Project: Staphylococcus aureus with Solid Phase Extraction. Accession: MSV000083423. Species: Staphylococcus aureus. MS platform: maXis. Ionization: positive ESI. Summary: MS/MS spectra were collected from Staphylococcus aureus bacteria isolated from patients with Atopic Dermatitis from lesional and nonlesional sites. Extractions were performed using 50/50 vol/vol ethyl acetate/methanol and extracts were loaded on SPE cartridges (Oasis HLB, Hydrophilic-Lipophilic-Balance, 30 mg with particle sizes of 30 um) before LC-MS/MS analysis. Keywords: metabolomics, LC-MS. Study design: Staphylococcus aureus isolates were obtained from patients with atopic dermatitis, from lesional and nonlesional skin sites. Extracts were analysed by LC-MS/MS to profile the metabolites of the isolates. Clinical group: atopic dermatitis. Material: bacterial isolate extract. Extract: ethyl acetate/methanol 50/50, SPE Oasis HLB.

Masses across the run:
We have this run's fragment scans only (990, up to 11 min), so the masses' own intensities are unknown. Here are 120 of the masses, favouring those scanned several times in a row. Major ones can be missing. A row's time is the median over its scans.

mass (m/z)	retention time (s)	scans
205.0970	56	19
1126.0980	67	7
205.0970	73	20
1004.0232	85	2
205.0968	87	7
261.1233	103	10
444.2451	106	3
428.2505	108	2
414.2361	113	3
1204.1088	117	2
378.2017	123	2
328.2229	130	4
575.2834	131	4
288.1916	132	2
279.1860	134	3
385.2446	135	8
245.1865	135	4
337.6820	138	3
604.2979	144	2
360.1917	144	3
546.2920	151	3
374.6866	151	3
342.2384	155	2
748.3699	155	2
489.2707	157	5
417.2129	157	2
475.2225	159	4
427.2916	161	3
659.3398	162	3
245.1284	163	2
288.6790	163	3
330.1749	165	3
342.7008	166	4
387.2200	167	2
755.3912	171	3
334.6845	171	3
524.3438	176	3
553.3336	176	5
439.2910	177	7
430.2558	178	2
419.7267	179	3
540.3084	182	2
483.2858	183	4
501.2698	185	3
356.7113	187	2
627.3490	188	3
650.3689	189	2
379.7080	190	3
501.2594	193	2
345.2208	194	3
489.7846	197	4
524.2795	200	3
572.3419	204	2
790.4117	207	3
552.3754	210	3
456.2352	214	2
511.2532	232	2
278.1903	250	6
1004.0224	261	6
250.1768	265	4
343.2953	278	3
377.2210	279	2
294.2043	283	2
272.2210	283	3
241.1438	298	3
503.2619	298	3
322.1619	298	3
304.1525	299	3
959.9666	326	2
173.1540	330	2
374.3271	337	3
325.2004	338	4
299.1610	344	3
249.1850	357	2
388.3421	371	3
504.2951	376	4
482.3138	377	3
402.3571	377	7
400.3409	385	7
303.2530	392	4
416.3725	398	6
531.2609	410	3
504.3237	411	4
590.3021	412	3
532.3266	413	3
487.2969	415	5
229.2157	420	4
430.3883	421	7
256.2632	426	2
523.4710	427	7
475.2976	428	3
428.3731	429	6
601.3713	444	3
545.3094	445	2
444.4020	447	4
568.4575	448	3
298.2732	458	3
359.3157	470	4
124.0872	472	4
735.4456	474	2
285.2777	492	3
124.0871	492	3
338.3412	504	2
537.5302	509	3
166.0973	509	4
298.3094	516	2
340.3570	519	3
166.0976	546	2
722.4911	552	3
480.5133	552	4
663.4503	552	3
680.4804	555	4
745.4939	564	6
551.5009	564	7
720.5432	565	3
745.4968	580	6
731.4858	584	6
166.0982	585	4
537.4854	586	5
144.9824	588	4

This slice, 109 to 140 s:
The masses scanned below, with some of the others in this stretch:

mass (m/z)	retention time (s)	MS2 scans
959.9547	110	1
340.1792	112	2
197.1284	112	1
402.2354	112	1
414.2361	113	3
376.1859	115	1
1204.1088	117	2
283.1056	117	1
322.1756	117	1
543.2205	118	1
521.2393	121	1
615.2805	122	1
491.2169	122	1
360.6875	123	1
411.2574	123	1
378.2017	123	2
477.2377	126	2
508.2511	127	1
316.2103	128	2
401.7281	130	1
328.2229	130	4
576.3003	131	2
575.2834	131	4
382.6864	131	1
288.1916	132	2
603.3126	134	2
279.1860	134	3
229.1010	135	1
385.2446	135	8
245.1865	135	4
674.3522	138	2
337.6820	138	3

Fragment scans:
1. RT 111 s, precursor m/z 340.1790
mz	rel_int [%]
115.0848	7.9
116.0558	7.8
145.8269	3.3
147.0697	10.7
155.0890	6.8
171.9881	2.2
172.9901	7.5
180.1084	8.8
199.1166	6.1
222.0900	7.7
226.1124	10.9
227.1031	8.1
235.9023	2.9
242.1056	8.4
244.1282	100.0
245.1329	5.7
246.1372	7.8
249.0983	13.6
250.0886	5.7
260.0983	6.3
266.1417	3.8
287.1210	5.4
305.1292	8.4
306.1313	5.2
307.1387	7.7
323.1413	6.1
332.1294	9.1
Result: Tentatively Alogliptin, Cn1c(=O)cc(N2CCCC(N)C2)n(Cc2ccccc2C#N)c1=O (C18H21N5O2, [M+H]+). This scan alone may not settle the call.
Possible structures for C18H21N5O2 [M+H]+ (probability):
  Alogliptin, Cn1c(=O)cc(N2CCCC(N)C2)n(Cc2ccccc2C#N)c1=O: 52%
  not listed: 48%

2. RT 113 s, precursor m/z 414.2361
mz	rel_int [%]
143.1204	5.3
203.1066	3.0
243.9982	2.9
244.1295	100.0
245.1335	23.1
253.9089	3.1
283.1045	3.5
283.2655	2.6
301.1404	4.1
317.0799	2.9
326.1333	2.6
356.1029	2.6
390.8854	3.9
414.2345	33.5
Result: Likely formula C18H31N5O6 ([M+H]+, ion C18H32N5O6+). Class: Polypeptides.
Possible structures for C18H31N5O6 [M+H]+ (probability):
  CC(N)C(=O)NC(C(=O)N1CCCC1C(=O)NC(CCC(N)=O)C(=O)O)C(C)C (in silico): 6%
  CCC(C)C(NC(=O)CN)C(=O)N1CCCC1C(=O)NC(CCC(N)=O)C(=O)O (in silico): 6%
  CC(C)CC(NC(=O)CN)C(=O)N1CCCC1C(=O)NC(CCC(N)=O)C(=O)O (in silico): 4%
  not listed: 84%

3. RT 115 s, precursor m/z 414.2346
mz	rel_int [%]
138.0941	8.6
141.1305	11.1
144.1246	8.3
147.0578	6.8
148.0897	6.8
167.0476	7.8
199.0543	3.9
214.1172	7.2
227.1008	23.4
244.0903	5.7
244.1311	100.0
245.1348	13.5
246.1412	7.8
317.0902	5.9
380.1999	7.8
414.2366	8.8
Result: Likely formula C18H31N5O6 ([M+H]+, ion C18H32N5O6+). Class: Polypeptides. This scan alone may not settle the call.
Possible structures for C18H31N5O6 [M+H]+ (probability):
  CC(N)C(=O)NC(C(=O)N1CCCC1C(=O)NC(CCC(N)=O)C(=O)O)C(C)C (in silico): 6%
  CCC(C)C(NC(=O)CN)C(=O)N1CCCC1C(=O)NC(CCC(N)=O)C(=O)O (in silico): 5%
  CC(C)CC(NC(=O)CN)C(=O)N1CCCC1C(=O)NC(CCC(N)=O)C(=O)O (in silico): 3%
  not listed: 86%

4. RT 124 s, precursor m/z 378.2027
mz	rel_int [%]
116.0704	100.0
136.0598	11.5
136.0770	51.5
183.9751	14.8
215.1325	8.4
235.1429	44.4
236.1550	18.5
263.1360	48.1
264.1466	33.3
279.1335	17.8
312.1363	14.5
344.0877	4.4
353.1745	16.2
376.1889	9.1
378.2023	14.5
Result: [M+H]+ of C19H27N3O5; probably Tyr-Val-Pro, CC(C)C(NC(=O)C(N)Cc1ccc(O)cc1)C(=O)N1CCCC1C(=O)O or a near isomer. Class: Carboxylic acids and derivatives.

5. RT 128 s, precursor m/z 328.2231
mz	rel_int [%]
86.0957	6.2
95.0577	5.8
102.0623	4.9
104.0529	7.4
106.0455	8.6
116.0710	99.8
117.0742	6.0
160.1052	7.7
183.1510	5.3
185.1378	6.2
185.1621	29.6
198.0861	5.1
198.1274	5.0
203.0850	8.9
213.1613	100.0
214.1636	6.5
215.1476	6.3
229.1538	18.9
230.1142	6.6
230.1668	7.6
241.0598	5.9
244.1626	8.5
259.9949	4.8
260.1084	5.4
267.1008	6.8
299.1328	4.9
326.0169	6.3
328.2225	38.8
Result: Assigned product ions: 213.1613 C11H21N2O2+, 116.0710 C5H10NO2+. Likely formula C16H29N3O4 ([M+H]+, ion C16H30N3O4+). Class: Carboxylic acids and derivatives.
Possible structures for C16H29N3O4 [M+H]+ (probability):
  Val-Ile-Pro, CCC(C)C(NC(=O)C(N)C(C)C)C(=O)N1CCCC1C(=O)O: 4%
  Val-Leu-Pro, CC(C)CC(NC(=O)C(N)C(C)C)C(=O)N1CCCC1C(=O)O: 4%
  Ile-Val-Pro, CCC(C)C(N)C(=O)NC(C(=O)N1CCCC1C(=O)O)C(C)C: 3%
  not listed: 89%

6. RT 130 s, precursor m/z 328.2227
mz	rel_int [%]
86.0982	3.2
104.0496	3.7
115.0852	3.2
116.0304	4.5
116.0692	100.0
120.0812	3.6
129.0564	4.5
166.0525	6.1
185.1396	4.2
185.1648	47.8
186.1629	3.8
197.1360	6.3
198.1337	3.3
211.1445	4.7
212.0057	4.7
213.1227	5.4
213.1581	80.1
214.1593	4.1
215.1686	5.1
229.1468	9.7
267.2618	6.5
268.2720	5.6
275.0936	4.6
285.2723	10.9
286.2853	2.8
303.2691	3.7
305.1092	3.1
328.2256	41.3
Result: Likely formula C16H29N3O4 ([M+H]+, ion C16H30N3O4+). Class: Carboxylic acids and derivatives.
Possible structures for C16H29N3O4 [M+H]+ (probability):
  Val-Leu-Pro, CC(C)CC(NC(=O)C(N)C(C)C)C(=O)N1CCCC1C(=O)O: 29%
  Val-Ile-Pro, CCC(C)C(NC(=O)C(N)C(C)C)C(=O)N1CCCC1C(=O)O: 14%
  Ile-Val-Pro, CCC(C)C(N)C(=O)NC(C(=O)N1CCCC1C(=O)O)C(C)C: 6%
  Leu-Val-Pro, CC(C)CC(N)C(=O)NC(C(=O)N1CCCC1C(=O)O)C(C)C: 5%
  not listed: 46%

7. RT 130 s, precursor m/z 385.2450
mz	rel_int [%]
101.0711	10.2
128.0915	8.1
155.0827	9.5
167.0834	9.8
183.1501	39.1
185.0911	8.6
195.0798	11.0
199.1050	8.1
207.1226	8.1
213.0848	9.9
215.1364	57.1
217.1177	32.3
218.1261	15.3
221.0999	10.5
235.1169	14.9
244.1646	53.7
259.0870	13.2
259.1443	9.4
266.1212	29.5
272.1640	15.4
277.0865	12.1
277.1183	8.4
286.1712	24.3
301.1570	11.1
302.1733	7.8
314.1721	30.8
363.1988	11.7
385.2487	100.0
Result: Small ions: 101.0711 C4H9N2O+.

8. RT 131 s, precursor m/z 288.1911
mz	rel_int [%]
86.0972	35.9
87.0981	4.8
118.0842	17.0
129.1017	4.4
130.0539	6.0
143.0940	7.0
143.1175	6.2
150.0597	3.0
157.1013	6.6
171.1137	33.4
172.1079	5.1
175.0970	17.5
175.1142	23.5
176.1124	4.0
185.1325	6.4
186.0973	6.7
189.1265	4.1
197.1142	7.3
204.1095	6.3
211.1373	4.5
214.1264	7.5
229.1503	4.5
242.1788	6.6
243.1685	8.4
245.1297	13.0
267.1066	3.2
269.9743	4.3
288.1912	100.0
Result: Likely formula C13H25N3O4 ([M+H]+, ion C13H26N3O4+). This scan alone may not settle the call.

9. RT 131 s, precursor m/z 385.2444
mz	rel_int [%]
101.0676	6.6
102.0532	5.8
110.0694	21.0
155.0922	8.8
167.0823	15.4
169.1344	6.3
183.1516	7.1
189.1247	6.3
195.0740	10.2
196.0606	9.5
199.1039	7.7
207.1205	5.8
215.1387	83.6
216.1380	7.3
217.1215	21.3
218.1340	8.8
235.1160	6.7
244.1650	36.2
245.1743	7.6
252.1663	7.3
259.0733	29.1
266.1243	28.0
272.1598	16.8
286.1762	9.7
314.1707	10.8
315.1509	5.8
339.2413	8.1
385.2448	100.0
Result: Likely formula C18H32N4O5 ([M+H]+, ion C18H33N4O5+). Class: Polypeptides. This scan alone may not settle the call.
Possible structures for C18H32N4O5 [M+H]+ (probability):
  CCC(C)C(N)C(=O)NCC(=O)N1CCCC1C(=O)NC(C(=O)O)C(C)C (in silico): 6%
  CC(C)CC(N)C(=O)NCC(=O)N1CCCC1C(=O)NC(C(=O)O)C(C)C (in silico): 6%
  not listed: 88%

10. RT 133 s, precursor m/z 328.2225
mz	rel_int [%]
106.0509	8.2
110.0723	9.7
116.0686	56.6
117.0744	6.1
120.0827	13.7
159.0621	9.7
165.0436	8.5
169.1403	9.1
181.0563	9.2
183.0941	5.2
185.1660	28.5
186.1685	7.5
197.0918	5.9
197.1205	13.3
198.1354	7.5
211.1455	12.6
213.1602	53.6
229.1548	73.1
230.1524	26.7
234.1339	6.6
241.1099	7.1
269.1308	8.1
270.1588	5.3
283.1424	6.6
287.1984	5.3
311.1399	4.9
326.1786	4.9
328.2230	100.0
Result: Likely formula C16H29N3O4 ([M+H]+, ion C16H30N3O4+).
Possible structures for C16H29N3O4 [M+H]+ (probability):
  Val-Leu-Pro, CC(C)CC(NC(=O)C(N)C(C)C)C(=O)N1CCCC1C(=O)O: 19%
  Val-Ile-Pro, CCC(C)C(NC(=O)C(N)C(C)C)C(=O)N1CCCC1C(=O)O: 15%
  Ile-Val-Pro, CCC(C)C(N)C(=O)NC(C(=O)N1CCCC1C(=O)O)C(C)C: 6%
  Leu-Val-Pro, CC(C)CC(N)C(=O)NC(C(=O)N1CCCC1C(=O)O)C(C)C: 5%
  not listed: 55%

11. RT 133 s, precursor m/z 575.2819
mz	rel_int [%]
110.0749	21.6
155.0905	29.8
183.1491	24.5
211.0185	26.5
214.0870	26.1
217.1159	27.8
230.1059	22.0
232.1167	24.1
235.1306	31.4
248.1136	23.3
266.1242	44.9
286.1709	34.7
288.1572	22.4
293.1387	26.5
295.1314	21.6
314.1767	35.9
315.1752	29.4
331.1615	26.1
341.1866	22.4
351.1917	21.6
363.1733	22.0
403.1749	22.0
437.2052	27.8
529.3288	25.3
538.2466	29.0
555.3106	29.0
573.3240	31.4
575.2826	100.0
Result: Ion formula probably C27H39N6O8+. The call may need more than this one scan.
Possible structures for C27H38N6O8 [M+H]+ (probability):
  NC(=O)CCC(NC(=O)C1CCCN1C(=O)C1CCCN1C(=O)C(N)Cc1ccccc1)C(=O)NC(CO)C(=O)O: 33%
  not listed: 67%

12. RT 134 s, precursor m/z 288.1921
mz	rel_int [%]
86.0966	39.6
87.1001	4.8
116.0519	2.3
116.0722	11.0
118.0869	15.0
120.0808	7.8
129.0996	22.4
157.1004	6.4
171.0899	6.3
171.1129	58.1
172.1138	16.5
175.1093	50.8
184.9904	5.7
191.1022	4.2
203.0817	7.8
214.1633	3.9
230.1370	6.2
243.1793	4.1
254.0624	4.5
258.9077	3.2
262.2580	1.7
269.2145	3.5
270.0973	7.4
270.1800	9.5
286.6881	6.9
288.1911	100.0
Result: Peaks explained: 270.1800 C13H24N3O3+, 171.1129 C8H15N2O2+, 118.0869 C5H12NO2+, 86.0966 C5H12N+. Likely formula C13H25N3O4 ([M+H]+, ion C13H26N3O4+).
Possible structures for C13H25N3O4 [M+H]+ (probability):
  Ile-Gly-Val, CCC(C)C(N)C(=O)NCC(=O)NC(C(=O)O)C(C)C: 5%
  Leu-Gly-Val, CC(C)CC(N)C(=O)NCC(=O)NC(C(=O)O)C(C)C: 5%
  not listed: 90%

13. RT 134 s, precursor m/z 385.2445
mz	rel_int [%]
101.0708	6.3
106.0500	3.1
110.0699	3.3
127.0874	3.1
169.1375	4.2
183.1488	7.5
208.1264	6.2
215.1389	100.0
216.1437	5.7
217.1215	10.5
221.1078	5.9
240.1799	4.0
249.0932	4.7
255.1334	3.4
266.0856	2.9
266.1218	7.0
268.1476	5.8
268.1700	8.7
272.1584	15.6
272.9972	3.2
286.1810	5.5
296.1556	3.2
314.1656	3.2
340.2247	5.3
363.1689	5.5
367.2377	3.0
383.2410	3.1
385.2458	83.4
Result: Likely formula C18H32N4O5 ([M+H]+, ion C18H33N4O5+). Class: Polypeptides. This scan alone may not settle the call.
Possible structures for C18H32N4O5 [M+H]+ (probability):
  CCC(C)C(N)C(=O)NCC(=O)N1CCCC1C(=O)NC(C(=O)O)C(C)C (in silico): 6%
  CC(C)CC(N)C(=O)NCC(=O)N1CCCC1C(=O)NC(C(=O)O)C(C)C (in silico): 6%
  not listed: 88%

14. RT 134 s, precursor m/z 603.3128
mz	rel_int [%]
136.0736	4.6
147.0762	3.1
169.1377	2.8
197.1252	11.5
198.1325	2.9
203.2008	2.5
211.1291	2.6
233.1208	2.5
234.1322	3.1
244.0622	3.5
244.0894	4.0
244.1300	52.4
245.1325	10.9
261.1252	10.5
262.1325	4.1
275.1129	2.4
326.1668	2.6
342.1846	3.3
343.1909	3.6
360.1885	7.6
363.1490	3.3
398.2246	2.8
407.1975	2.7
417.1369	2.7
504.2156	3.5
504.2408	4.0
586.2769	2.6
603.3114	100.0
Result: [M+H]+ of C29H42N6O8; probably CC(C)C(N)C(=O)N1CCCC1C(=O)NC(Cc1ccc(O)cc1)C(=O)N1CCCC1C(=O)NC(CCC(N)=O)C(=O)O or a near isomer. Class: Polypeptides.

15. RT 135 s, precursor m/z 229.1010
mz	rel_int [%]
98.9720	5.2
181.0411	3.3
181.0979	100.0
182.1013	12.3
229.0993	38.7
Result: Likely formula C10H16N2O2S ([M+H]+, ion C10H17N2O2S+).
Possible structures for C10H16N2O2S [M+H]+ (probability):
  cyclo(methionylpropyl), CSCCC1NC(=O)C2CCCN2C1=O: 29%
  not listed: 71%

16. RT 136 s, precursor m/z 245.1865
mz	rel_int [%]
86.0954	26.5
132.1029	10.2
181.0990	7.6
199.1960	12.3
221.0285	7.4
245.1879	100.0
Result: Ion formula probably C12H25N2O3+. Class: Carboxylic acids and derivatives.
Possible structures for C12H24N2O3 [M+H]+ (probability):
  Leucylleucine, CC(C)CC(N)C(=O)NC(CC(C)C)C(=O)O: 37%
  not listed: 63%

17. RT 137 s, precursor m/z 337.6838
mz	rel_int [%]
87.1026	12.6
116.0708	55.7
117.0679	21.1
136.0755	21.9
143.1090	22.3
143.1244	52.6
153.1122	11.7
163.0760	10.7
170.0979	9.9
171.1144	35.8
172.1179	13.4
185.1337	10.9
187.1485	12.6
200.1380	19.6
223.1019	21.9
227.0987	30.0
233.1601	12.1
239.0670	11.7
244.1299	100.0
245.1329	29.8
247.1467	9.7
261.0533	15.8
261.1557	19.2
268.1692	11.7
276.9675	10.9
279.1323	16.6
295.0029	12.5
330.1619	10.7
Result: Small ions: 116.0708 C5H10NO2+.

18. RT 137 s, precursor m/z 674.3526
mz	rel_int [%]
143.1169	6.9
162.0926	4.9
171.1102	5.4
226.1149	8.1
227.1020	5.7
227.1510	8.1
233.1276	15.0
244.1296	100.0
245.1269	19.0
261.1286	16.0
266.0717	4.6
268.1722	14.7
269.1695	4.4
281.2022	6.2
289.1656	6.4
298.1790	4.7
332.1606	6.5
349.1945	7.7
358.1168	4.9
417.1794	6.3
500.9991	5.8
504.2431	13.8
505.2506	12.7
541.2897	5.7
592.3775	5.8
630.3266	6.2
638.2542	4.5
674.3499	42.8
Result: Peaks explained: 245.1269 C14H17N2O2+, 233.1276 C13H17N2O2+. Ion formula probably C32H48N7O9+.
Possible structures for C32H47N7O9 [M+H]+ (probability):
  CC(N)C(=O)NC(C(=O)N1CCCC1C(=O)NC(Cc1ccc(O)cc1)C(=O)N1CCCC1C(=O)NC(CCC(N)=O)C(=O)O)C(C)C: 20%
  not listed: 80%

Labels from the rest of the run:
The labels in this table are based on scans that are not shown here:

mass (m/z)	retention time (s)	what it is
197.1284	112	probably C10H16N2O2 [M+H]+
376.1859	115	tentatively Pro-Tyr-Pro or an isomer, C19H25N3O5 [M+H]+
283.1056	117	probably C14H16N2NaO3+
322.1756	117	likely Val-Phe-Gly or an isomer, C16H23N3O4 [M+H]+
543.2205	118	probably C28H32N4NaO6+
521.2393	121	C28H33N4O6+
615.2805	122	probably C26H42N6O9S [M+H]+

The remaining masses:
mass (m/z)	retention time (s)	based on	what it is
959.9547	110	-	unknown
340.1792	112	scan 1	tentatively Alogliptin, C18H21N5O2 [M+H]+
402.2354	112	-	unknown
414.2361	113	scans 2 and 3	probably C18H31N5O6 [M+H]+
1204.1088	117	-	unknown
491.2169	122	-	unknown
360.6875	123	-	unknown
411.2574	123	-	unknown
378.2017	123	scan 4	likely Tyr-Val-Pro or an isomer, C19H27N3O5 [M+H]+
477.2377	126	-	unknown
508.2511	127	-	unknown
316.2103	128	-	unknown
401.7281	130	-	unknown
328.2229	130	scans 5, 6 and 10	probably C16H29N3O4 [M+H]+
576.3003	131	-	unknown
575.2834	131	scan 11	tentatively C27H39N6O8+
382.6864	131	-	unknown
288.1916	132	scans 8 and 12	probably C13H25N3O4 [M+H]+
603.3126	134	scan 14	likely CC(C)C(N)C(=O)N1CCCC1C(=O)NC(Cc1ccc(O)cc1)C(=O)N1CCCC1C(=O)NC(CCC(N)=O)C(=O)O or an isomer, C29H42N6O8 [M+H]+
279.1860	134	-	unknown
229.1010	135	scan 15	probably C10H16N2O2S [M+H]+
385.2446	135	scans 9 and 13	probably C18H32N4O5 [M+H]+
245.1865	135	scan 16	tentatively C12H25N2O3+
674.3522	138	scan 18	tentatively C32H48N7O9+
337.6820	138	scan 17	unknown